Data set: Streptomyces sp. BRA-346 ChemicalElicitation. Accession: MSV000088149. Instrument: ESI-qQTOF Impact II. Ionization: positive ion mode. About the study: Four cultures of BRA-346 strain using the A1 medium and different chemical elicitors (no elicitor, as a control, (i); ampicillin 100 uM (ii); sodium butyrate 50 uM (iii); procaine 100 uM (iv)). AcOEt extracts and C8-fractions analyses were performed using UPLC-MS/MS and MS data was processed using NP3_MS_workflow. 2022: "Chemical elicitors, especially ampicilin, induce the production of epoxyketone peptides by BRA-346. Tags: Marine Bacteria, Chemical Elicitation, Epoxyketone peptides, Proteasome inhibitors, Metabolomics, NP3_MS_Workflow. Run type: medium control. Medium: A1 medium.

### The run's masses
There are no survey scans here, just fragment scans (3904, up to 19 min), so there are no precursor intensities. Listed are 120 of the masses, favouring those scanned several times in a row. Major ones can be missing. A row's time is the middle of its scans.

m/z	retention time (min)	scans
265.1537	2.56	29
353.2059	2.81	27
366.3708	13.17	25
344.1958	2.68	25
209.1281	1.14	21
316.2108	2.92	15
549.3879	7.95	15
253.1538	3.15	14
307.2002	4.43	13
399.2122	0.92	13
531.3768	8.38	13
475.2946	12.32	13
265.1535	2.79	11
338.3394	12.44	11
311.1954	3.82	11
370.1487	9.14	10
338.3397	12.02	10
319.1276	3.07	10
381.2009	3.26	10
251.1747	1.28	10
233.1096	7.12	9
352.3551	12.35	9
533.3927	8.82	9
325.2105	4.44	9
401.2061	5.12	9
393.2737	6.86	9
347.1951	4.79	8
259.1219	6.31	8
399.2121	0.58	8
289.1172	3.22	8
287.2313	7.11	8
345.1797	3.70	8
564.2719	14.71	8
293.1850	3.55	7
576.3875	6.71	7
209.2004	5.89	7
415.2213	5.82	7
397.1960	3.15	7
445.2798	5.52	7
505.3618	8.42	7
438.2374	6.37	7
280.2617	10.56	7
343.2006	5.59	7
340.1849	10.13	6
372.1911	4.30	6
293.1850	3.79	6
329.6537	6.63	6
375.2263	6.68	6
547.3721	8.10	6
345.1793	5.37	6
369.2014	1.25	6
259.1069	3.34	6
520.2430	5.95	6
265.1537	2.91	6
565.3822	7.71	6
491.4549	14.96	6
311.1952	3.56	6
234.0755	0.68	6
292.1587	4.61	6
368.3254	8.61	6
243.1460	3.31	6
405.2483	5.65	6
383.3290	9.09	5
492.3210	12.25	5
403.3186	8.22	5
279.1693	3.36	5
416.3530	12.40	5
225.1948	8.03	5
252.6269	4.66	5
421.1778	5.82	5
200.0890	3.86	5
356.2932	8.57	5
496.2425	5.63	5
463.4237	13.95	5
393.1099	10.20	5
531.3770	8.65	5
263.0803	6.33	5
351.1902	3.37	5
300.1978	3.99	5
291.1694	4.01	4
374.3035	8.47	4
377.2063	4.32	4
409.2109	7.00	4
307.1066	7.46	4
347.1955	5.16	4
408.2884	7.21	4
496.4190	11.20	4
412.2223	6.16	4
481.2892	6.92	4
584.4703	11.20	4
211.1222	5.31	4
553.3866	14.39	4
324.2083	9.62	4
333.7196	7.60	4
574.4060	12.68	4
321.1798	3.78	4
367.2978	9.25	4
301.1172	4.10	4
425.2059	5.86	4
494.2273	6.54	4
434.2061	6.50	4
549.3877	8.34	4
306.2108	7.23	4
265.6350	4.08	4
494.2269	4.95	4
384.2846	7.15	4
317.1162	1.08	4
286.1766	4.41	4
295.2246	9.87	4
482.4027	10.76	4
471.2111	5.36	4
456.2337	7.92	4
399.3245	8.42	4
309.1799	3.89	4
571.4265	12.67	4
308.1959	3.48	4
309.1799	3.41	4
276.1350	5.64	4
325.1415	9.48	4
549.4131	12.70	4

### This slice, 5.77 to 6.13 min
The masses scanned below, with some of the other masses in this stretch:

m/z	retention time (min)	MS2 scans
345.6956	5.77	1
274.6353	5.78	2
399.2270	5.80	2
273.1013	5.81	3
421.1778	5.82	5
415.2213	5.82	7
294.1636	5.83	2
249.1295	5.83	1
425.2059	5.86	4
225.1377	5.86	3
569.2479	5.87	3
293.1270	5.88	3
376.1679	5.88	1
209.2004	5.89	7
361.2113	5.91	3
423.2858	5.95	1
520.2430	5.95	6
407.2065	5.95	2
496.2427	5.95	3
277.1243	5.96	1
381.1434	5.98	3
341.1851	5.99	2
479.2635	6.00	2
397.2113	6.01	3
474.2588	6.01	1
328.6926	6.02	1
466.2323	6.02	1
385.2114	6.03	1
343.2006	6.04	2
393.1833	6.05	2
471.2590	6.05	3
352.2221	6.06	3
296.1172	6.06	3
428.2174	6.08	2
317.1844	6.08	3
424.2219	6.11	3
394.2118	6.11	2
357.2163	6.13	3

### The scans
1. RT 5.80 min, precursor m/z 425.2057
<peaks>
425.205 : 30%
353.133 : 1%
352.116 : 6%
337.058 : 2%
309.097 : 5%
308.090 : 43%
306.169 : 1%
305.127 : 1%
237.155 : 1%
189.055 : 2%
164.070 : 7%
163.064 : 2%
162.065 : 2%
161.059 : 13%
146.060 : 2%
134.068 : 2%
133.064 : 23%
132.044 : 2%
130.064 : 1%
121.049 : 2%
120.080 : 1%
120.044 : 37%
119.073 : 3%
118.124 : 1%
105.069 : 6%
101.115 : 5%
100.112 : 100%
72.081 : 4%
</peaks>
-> C24H29N2O5+; most likely C24H28N2O5 as [M+H]+. No structure assigned. Estimated probability 0.99.
Fragment ions:
m/z 425.205 precursor
m/z 352.116 C20H18NO5+
m/z 308.090 C18H14NO4+
m/z 164.070 C9H10NO2+
m/z 161.059 C10H9O2+
m/z 133.064 C9H9O+
m/z 105.069 C8H9+
m/z 100.112 C6H14N+
m/z 72.081 C4H10N+
Structure candidates for C24H28N2O5 [M+H]+, most likely first:
CCN(CC)CCOC(=O)c1ccc(NC(=O)Cc2coc3cc(OC)ccc23)cc1: 0.10
other: 0.90

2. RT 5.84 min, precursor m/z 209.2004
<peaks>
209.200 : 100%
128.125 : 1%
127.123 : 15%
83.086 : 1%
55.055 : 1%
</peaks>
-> C13H25N2+; most likely C13H24N2 as [M+H]+. No structure assigned. Estimated probability 0.84.
Fragment ions:
m/z 209.200 precursor
m/z 127.123 C7H15N2+
m/z 83.086 C6H11+
m/z 55.055 C4H7+

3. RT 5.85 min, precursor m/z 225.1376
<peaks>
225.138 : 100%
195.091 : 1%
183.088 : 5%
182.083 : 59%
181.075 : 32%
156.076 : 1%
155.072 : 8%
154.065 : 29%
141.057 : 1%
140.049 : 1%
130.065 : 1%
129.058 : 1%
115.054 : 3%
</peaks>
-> Tentatively 1-butyl-9H-pyrido[3,4-b]indole, CCCCc1nccc2c1[nH]c1ccccc12 or a related isomer (C15H16N2, [M+H]+). Estimated probability 0.51.
Fragment ions:
m/z 225.138 precursor
m/z 181.075 C12H9N2+
m/z 154.065 C11H8N+
m/z 115.054 C9H7+

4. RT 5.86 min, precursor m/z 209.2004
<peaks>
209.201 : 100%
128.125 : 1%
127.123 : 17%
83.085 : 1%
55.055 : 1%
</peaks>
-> C13H25N2+; most likely C13H24N2 as [M+H]+. No structure assigned. Estimated probability 0.84.
Fragment ions:
m/z 209.201 precursor
m/z 127.123 C7H15N2+
m/z 55.055 C4H7+

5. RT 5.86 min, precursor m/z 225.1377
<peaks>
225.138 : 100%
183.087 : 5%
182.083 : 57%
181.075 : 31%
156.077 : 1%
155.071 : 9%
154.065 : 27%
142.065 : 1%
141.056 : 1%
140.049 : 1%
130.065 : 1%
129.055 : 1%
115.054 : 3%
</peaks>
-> Tentatively 1-butyl-9H-pyrido[3,4-b]indole, CCCCc1nccc2c1[nH]c1ccccc12 or a related isomer (C15H16N2, [M+H]+). Estimated probability 0.51.
Fragment ions:
m/z 225.138 precursor
m/z 181.075 C12H9N2+
m/z 154.065 C11H8N+
m/z 115.054 C9H7+

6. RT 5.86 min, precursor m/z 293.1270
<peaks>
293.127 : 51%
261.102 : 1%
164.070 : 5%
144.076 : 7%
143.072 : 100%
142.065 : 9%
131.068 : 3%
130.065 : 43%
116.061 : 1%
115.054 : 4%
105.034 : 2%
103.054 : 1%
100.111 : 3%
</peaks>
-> C18H17N2O2+; most likely C18H16N2O2 as [M+H]+. No structure assigned. Estimated probability 1.00. Likely class: Quinolines and derivatives.
Fragment ions:
m/z 293.127 precursor
m/z 164.070 C9H10NO2+
m/z 142.065 C10H8N+
m/z 130.065 C9H8N+
m/z 115.054 C9H7+
Structure candidates for C18H16N2O2 [M+H]+, most likely first:
COC(=O)c1ccc(NCc2ccnc3ccccc23)cc1 (in silico): 0.16
other: 0.84

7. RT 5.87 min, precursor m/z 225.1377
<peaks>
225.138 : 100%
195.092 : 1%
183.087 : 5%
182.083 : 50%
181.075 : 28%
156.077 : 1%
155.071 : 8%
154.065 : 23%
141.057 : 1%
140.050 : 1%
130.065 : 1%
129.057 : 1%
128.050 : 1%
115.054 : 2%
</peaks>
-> Tentatively 1-butyl-9H-pyrido[3,4-b]indole, CCCCc1nccc2c1[nH]c1ccccc12 or a related isomer (C15H16N2, [M+H]+). Estimated probability 0.51.
Fragment ions:
m/z 225.138 precursor
m/z 181.075 C12H9N2+
m/z 154.065 C11H8N+
m/z 115.054 C9H7+

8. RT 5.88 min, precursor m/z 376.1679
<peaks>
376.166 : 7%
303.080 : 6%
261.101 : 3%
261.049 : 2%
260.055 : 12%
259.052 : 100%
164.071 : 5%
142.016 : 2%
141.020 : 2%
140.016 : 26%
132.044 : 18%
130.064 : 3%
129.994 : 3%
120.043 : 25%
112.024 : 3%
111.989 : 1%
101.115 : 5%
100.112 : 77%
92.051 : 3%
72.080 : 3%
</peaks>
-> Ranked ion formulas (unconfirmed): C19H26N3O3S+ 0.17. Fragments with one fitting formula: 100.112 C6H14N+.

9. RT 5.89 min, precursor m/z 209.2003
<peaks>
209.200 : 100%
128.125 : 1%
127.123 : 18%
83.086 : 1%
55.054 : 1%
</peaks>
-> C13H25N2+; most likely C13H24N2 as [M+H]+. No structure assigned. Estimated probability 0.84.
Fragment ions:
m/z 209.200 precursor
m/z 127.123 C7H15N2+
m/z 83.086 C6H11+
m/z 55.054 C4H7+

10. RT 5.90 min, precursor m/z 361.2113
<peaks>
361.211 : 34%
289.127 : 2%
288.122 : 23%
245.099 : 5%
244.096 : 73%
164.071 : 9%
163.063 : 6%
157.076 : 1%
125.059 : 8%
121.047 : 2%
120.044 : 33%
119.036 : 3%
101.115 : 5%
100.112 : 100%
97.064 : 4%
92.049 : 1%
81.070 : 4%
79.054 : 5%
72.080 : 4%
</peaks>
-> Ranked ion formulas (unconfirmed): C20H29N2O4+ 0.32. Fragments with one fitting formula: 100.112 C6H14N+.

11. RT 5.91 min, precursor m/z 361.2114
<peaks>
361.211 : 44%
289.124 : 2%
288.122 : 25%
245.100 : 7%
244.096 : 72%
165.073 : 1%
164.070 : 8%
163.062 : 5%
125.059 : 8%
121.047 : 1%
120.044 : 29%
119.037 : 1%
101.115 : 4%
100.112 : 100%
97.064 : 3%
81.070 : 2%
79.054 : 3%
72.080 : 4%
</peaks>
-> Ranked ion formulas (unconfirmed): C20H29N2O4+ 0.34. Fragments with one fitting formula: 100.112 C6H14N+.

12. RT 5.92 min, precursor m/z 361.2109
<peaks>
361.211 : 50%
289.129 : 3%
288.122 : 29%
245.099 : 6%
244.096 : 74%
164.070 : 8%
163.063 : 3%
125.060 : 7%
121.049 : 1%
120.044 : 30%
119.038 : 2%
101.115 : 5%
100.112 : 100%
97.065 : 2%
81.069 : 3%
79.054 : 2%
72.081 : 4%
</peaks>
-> Ranked ion formulas (unconfirmed): C20H29N2O4+ 0.47. Fragments with one fitting formula: 100.112 C6H14N+.

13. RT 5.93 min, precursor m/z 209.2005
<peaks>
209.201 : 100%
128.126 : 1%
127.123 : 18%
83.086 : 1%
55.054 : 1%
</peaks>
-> C13H25N2+; most likely C13H24N2 as [M+H]+. No structure assigned. Estimated probability 0.84.
Fragment ions:
m/z 209.201 precursor
m/z 127.123 C7H15N2+
m/z 83.086 C6H11+
m/z 55.054 C4H7+

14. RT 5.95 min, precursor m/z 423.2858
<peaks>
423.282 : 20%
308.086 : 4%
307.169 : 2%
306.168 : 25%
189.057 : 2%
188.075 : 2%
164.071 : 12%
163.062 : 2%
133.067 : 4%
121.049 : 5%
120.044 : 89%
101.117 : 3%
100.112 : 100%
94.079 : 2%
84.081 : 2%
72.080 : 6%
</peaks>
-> Fragments with one fitting formula: 100.112 C6H14N+, 72.080 C4H10N+.

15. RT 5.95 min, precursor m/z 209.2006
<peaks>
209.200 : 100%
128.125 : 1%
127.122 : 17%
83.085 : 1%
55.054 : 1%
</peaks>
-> C13H25N2+; most likely C13H24N2 as [M+H]+. No structure assigned. Estimated probability 0.84.
Fragment ions:
m/z 209.200 precursor
m/z 127.122 C7H15N2+
m/z 83.085 C6H11+
m/z 55.054 C4H7+

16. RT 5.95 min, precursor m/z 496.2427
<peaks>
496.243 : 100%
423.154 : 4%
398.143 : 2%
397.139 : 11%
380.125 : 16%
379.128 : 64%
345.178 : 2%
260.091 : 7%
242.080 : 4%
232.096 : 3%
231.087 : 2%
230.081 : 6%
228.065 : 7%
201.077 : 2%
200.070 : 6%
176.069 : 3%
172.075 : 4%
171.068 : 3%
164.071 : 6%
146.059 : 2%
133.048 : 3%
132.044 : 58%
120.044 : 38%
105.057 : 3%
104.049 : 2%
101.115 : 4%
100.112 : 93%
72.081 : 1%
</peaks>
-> Ranked ion formulas (unconfirmed): C25H39NO7P+ 0.23. Fragments with one fitting formula: 100.112 C6H14N+.

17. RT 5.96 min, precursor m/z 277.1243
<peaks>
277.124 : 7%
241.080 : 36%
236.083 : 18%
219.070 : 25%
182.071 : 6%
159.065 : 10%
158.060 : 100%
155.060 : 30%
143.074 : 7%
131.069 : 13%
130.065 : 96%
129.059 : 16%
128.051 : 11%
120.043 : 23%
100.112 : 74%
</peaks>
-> No annotation.

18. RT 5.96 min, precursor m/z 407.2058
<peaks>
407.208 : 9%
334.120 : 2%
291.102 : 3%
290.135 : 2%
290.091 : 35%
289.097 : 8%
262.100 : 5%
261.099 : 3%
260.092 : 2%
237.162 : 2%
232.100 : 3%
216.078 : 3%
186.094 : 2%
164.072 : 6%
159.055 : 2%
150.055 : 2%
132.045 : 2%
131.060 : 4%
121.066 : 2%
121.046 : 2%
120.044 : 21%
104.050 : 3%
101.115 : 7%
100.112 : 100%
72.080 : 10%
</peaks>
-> Fragments with one fitting formula: 100.112 C6H14N+, 72.080 C4H10N+.

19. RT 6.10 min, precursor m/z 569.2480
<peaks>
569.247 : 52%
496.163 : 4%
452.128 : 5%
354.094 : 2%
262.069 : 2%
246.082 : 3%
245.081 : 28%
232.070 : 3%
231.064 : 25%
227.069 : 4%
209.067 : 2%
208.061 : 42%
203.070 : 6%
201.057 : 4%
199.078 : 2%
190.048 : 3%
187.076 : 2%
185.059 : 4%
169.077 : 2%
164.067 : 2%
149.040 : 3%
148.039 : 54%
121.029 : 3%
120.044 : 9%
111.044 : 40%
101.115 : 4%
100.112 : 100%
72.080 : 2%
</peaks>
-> Fragments with one fitting formula: 111.044 C6H7O2+, 100.112 C6H14N+.

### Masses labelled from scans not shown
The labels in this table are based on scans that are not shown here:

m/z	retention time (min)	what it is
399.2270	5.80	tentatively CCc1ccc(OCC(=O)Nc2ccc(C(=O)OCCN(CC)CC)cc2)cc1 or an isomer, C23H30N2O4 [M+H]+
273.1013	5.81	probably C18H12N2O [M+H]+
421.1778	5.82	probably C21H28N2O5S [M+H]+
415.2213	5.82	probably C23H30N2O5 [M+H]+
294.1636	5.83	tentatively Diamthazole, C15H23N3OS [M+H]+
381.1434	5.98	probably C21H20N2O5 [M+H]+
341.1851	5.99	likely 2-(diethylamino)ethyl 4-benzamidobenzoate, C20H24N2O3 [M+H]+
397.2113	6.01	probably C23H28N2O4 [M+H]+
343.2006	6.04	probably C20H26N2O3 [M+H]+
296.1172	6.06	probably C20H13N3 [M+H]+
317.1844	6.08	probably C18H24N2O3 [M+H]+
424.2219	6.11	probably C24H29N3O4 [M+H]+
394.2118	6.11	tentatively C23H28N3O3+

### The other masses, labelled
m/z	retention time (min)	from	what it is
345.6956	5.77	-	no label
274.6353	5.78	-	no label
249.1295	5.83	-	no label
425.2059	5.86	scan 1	probably C24H28N2O5 [M+H]+
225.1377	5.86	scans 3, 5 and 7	tentatively 1-butyl-9H-pyrido[3,4-b]indole or an isomer, C15H16N2 [M+H]+
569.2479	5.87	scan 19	no label
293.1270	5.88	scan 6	probably C18H16N2O2 [M+H]+
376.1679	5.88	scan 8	no label
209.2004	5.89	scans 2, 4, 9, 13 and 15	probably C13H24N2 [M+H]+
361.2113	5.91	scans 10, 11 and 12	no label
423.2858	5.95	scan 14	no label
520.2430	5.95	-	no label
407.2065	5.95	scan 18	no label
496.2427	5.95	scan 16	no label
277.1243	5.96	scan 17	no label
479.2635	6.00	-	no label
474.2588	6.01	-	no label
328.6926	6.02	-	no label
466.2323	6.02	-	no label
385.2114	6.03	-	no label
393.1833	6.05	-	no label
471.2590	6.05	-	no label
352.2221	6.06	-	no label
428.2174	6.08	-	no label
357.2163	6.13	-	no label